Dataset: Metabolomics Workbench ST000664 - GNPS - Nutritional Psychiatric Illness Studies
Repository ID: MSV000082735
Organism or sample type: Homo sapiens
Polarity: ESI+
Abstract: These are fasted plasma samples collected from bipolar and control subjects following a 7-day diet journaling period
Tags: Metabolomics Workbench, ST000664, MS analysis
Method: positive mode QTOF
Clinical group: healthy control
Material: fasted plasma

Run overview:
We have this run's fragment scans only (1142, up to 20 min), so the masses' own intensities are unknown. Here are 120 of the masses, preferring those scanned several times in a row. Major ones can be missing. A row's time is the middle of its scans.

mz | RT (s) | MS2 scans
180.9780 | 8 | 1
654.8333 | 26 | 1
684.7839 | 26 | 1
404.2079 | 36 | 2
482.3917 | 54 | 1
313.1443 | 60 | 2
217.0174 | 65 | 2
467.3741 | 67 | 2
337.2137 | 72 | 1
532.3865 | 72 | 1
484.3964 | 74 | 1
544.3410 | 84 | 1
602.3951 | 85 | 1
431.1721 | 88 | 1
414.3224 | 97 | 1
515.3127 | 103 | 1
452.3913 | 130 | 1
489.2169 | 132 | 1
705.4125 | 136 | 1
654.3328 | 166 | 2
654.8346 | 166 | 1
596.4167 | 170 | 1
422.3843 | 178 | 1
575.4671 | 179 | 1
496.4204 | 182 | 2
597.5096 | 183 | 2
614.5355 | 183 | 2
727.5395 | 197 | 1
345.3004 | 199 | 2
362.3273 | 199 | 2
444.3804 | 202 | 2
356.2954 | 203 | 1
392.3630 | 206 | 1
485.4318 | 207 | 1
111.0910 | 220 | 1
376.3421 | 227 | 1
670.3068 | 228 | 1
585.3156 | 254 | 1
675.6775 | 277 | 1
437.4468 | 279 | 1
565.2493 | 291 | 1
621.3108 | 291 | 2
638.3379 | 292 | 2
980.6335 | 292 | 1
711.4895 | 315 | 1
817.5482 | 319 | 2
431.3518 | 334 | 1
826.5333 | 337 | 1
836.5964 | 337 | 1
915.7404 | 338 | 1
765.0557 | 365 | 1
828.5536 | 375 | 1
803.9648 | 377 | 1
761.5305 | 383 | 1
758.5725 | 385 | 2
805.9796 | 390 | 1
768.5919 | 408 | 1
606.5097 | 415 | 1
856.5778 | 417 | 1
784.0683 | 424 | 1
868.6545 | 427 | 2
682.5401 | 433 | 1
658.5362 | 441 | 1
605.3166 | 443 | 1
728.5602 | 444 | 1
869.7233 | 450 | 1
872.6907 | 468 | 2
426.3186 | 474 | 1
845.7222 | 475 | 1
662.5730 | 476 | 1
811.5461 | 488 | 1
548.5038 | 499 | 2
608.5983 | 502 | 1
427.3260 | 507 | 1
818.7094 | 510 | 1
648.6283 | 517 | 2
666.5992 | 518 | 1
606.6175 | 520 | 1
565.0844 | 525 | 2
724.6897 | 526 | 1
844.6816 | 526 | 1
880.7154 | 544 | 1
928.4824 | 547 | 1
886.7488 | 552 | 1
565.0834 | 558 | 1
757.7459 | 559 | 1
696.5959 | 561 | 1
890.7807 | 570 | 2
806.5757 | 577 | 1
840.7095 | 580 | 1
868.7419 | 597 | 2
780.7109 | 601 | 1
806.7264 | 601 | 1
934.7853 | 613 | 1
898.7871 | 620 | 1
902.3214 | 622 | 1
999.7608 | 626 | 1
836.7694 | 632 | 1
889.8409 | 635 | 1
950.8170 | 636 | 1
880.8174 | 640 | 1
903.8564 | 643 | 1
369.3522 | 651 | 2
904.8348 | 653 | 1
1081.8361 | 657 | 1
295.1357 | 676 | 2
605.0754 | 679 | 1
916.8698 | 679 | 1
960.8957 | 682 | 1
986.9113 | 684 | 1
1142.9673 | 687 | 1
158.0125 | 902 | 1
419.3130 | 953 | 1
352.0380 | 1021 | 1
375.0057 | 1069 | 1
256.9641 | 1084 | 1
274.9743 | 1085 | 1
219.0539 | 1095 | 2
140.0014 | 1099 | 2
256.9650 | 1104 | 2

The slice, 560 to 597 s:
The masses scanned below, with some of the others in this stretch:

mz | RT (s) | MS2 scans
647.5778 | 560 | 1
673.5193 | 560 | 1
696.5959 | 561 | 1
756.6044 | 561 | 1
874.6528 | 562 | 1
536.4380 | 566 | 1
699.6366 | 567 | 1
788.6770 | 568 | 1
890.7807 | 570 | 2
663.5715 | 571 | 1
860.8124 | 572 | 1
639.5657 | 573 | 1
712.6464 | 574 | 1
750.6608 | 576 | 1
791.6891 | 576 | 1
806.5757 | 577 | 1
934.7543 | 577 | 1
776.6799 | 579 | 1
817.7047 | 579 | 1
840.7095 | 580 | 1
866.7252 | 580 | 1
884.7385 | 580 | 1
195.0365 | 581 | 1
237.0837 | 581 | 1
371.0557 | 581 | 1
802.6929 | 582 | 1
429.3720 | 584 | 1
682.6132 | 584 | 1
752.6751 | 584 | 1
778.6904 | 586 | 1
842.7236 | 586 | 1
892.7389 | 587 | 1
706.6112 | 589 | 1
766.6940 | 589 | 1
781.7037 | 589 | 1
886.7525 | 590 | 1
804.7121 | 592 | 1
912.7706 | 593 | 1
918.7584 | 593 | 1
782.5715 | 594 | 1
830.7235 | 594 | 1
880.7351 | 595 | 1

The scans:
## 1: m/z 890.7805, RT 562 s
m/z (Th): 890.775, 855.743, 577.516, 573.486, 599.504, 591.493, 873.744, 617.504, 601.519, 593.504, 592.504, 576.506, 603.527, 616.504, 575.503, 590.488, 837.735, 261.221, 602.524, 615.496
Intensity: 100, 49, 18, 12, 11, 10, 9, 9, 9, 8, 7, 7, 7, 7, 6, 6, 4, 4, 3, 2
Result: Likely formula C55H100O7 ([M+NH4]+, ion C55H104NO7+). Class: Glycerolipids.
Peak assignments:
m/z 261.221 C18H29O+
m/z 573.486 C37H65O4+
m/z 575.503 C37H67O4+
m/z 577.516 C37H69O4+
m/z 601.519 C39H69O4+
m/z 603.527 C35H71O7+
m/z 837.735 C55H97O5+ loss of 2 H2O + NH3
m/z 855.743 C55H99O6+ loss of H2O + NH3
m/z 890.775 C55H104NO7+ precursor

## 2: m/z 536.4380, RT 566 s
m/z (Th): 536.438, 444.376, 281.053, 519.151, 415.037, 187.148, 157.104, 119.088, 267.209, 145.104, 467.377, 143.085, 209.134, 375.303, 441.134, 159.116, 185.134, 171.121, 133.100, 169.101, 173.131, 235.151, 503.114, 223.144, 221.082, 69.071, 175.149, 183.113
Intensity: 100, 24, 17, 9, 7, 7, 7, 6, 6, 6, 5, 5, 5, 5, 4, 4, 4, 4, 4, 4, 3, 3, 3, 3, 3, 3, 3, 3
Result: Low-mass fragments fit 69.071 C5H9+.

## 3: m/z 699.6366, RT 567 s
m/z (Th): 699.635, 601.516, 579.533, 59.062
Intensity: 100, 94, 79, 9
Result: Reads as inorganic or metal-containing ion.

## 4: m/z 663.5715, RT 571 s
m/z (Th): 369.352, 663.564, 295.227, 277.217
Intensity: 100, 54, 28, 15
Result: Candidate ion formulas, none certain: C40H75N2O5+ 0.08.

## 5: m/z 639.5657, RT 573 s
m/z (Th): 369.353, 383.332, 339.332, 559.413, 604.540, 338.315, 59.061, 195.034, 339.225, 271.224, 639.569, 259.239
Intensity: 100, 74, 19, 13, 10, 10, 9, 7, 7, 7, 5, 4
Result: Ion formula probably C43H75O3+. Another ion of the same compound would help confirm this.
Peak assignments:
m/z 369.353 C27H45+
m/z 383.332 C27H43O+
m/z 639.569 C43H75O3+ precursor

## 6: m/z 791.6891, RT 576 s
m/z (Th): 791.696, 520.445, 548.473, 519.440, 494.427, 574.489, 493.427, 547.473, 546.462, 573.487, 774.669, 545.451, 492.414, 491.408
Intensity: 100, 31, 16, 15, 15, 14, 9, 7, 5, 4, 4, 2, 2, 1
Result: Ion formula probably C48H91N2O6+. Another ion of the same compound would help confirm this.
Peak assignments:
m/z 545.451 C30H61N2O6+
m/z 548.473 C34H62NO4+
m/z 574.489 C36H64NO4+
m/z 774.669 C48H88NO6+ loss of NH3
m/z 791.696 C48H91N2O6+ precursor

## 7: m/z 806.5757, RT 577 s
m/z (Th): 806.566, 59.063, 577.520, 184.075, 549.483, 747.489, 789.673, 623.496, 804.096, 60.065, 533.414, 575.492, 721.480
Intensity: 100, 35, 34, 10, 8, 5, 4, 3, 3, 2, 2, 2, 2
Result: Ion formula probably C46H81NO8P+. This scan alone may not settle the call.
Peak assignments:
m/z 533.414 C33H58O3P+
m/z 577.520 C37H69O4+
m/z 721.480 C41H70O8P+ loss of C5H11N
m/z 806.566 C46H81NO8P+ precursor

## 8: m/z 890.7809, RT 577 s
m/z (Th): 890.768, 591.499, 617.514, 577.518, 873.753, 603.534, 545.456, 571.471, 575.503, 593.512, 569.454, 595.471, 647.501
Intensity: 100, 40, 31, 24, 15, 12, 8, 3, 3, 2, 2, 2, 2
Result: Ion formula probably C55H104NO7+.
Peak assignments:
m/z 545.456 C35H61O4+
m/z 575.503 C37H67O4+
m/z 577.518 C37H69O4+
m/z 591.499 C37H67O5+
m/z 593.512 C37H69O5+
m/z 603.534 C39H71O4+
m/z 617.514 C39H69O5+
m/z 873.753 C55H101O7+ loss of NH3

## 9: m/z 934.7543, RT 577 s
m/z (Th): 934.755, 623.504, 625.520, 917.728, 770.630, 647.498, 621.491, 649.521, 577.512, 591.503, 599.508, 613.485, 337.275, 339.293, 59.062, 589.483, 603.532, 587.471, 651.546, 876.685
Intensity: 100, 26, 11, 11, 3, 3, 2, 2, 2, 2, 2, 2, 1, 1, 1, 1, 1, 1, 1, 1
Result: Likely formula C59H96O7 ([M+NH4]+, ion C59H100NO7+). Class: Glycerolipids.
Peak assignments:
m/z 337.275 C21H37O3+
m/z 587.471 C37H63O5+
m/z 589.483 C37H65O5+
m/z 591.503 C37H67O5+
m/z 599.508 C39H67O4+
m/z 603.532 C39H71O4+
m/z 613.485 C39H65O5+
m/z 621.491 C41H65O4+
m/z 623.504 C41H67O4+
m/z 625.520 C41H69O4+
m/z 649.521 C43H69O4+
m/z 770.630 C48H84NO6+
m/z 917.728 C59H97O7+ loss of NH3
m/z 934.755 C59H100NO7+ precursor

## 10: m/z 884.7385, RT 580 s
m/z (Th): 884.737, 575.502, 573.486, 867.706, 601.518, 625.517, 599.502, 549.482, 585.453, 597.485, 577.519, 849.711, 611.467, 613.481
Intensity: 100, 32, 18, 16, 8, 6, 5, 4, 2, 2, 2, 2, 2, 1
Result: Ion formula probably C55H98NO7+.
Peak assignments:
m/z 573.486 C37H65O4+
m/z 575.502 C37H67O4+
m/z 577.519 C37H69O4+
m/z 585.453 C37H61O5+
m/z 597.485 C39H65O4+
m/z 599.502 C39H67O4+
m/z 601.518 C39H69O4+
m/z 611.467 C39H63O5+
m/z 613.481 C39H65O5+
m/z 625.517 C41H69O4+
m/z 867.706 C55H95O7+ loss of NH3
m/z 884.737 C55H98NO7+ precursor

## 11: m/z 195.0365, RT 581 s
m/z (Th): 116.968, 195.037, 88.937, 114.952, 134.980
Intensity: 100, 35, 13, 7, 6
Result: Reads as inorganic or metal-containing ion.

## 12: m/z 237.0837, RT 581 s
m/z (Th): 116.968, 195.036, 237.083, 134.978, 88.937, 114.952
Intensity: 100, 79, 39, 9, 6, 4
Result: Reads as inorganic or metal-containing ion.

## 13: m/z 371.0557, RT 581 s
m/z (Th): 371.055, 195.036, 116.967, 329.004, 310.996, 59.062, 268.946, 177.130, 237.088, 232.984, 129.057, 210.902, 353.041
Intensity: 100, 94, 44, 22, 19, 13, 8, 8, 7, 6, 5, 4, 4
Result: Reads as metal adduct ion. This scan alone may not settle the call.

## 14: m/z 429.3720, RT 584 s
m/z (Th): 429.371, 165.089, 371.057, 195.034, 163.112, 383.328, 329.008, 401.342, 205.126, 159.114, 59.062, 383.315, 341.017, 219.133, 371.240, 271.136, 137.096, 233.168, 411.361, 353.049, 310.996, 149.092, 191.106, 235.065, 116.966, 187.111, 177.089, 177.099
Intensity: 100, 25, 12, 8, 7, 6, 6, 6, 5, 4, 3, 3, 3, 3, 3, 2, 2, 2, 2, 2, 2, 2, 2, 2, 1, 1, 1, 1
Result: Mass differences fit C2H4 to 401.342, C2H6O to 383.328. Low-mass fragments fit 149.092 C5H13N2O3+, 59.062 C2H7N2+.

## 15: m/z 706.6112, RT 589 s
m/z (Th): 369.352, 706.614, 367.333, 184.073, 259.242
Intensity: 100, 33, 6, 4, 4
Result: Likely formula C47H76O3 ([M+NH4]+, ion C47H80NO3+). This scan alone may not settle the call.
Peak assignments:
m/z 259.242 C19H31+
m/z 369.352 C27H45+
m/z 706.614 C47H80NO3+ precursor

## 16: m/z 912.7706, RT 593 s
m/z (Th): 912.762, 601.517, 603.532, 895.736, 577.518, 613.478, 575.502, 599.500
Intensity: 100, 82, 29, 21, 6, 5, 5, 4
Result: Ion formula probably C57H102NO7+.
Peak assignments:
m/z 575.502 C37H67O4+
m/z 577.518 C37H69O4+
m/z 599.500 C39H67O4+
m/z 601.517 C39H69O4+
m/z 603.532 C39H71O4+
m/z 895.736 C57H99O7+ loss of NH3
m/z 912.762 C57H102NO7+ precursor

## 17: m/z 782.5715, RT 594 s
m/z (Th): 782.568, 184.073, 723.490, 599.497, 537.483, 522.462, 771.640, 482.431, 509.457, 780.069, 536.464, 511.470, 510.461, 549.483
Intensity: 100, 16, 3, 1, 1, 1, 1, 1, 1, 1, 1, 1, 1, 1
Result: Ion formula probably C44H81NO8P+. Class: Glycerophospholipids.
Peak assignments:
m/z 184.073 C5H15NO4P+
m/z 509.457 C32H61O4+
m/z 522.462 C29H65NO4P+
m/z 782.568 C44H81NO8P+ precursor

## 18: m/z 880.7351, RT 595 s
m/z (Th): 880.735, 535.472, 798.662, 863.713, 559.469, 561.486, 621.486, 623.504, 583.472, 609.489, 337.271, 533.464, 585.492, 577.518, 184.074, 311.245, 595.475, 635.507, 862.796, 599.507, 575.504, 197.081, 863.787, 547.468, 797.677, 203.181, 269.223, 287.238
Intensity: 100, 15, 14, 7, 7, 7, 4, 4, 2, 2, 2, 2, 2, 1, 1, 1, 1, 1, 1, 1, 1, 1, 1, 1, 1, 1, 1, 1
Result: Ion formula probably C56H98NO6+.
Peak assignments:
m/z 197.081 C10H13O4+
m/z 203.181 C15H23+
m/z 287.238 C20H31O+
m/z 535.472 C34H63O4+
m/z 559.469 C36H63O4+
m/z 561.486 C36H65O4+
m/z 575.504 C37H67O4+
m/z 577.518 C37H69O4+
m/z 583.472 C38H63O4+
m/z 585.492 C38H65O4+
m/z 595.475 C39H63O4+
m/z 599.507 C39H67O4+
m/z 609.489 C40H65O4+
m/z 621.486 C41H65O4+
m/z 623.504 C41H67O4+
m/z 635.507 C42H67O4+
m/z 797.677 C55H89O3+
m/z 798.662 C50H88NO6+ loss of C6H10
m/z 863.713 C56H95O6+ loss of NH3
m/z 880.735 C56H98NO6+ precursor

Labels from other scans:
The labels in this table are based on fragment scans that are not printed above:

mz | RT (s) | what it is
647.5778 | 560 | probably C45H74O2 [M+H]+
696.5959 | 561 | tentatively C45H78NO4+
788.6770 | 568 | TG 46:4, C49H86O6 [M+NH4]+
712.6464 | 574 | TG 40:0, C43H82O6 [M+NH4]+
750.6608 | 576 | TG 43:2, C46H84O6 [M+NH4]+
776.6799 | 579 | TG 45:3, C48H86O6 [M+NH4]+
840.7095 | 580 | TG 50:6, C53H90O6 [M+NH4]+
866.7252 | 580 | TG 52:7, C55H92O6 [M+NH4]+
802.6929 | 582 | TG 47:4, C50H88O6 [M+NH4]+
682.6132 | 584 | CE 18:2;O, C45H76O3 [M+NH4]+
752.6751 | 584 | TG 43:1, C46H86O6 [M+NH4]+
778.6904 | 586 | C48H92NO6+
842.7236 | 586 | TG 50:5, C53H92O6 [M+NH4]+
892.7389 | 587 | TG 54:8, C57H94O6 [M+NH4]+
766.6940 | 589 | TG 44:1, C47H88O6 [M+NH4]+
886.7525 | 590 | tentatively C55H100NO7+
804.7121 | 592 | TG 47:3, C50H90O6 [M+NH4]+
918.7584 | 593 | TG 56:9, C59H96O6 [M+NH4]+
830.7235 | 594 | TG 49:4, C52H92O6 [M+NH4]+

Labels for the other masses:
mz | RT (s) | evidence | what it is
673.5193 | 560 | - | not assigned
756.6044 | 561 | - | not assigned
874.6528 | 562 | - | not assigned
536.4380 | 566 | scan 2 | not assigned
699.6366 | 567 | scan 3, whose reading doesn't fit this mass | not assigned
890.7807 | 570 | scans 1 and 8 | probably C55H100O7 [M+NH4]+
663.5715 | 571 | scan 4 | not assigned
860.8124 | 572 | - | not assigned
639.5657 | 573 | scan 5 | tentatively C43H75O3+
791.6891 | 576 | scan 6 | tentatively C48H91N2O6+
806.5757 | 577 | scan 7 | tentatively C46H81NO8P+
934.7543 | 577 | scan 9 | probably C59H96O7 [M+NH4]+
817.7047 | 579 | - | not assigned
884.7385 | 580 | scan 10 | tentatively C55H98NO7+
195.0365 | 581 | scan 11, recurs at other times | probably an inorganic or metal-containing ion (perhaps background, or a peak's tail)
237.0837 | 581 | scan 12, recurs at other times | probably an inorganic or metal-containing ion (perhaps background, or a peak's tail)
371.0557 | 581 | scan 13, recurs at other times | probably a metal adduct ion (perhaps background, or a peak's tail)
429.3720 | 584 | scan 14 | not assigned
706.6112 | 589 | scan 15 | probably C47H76O3 [M+NH4]+
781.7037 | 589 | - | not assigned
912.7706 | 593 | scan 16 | tentatively C57H102NO7+
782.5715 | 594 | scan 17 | tentatively C44H81NO8P+
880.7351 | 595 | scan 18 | tentatively C56H98NO6+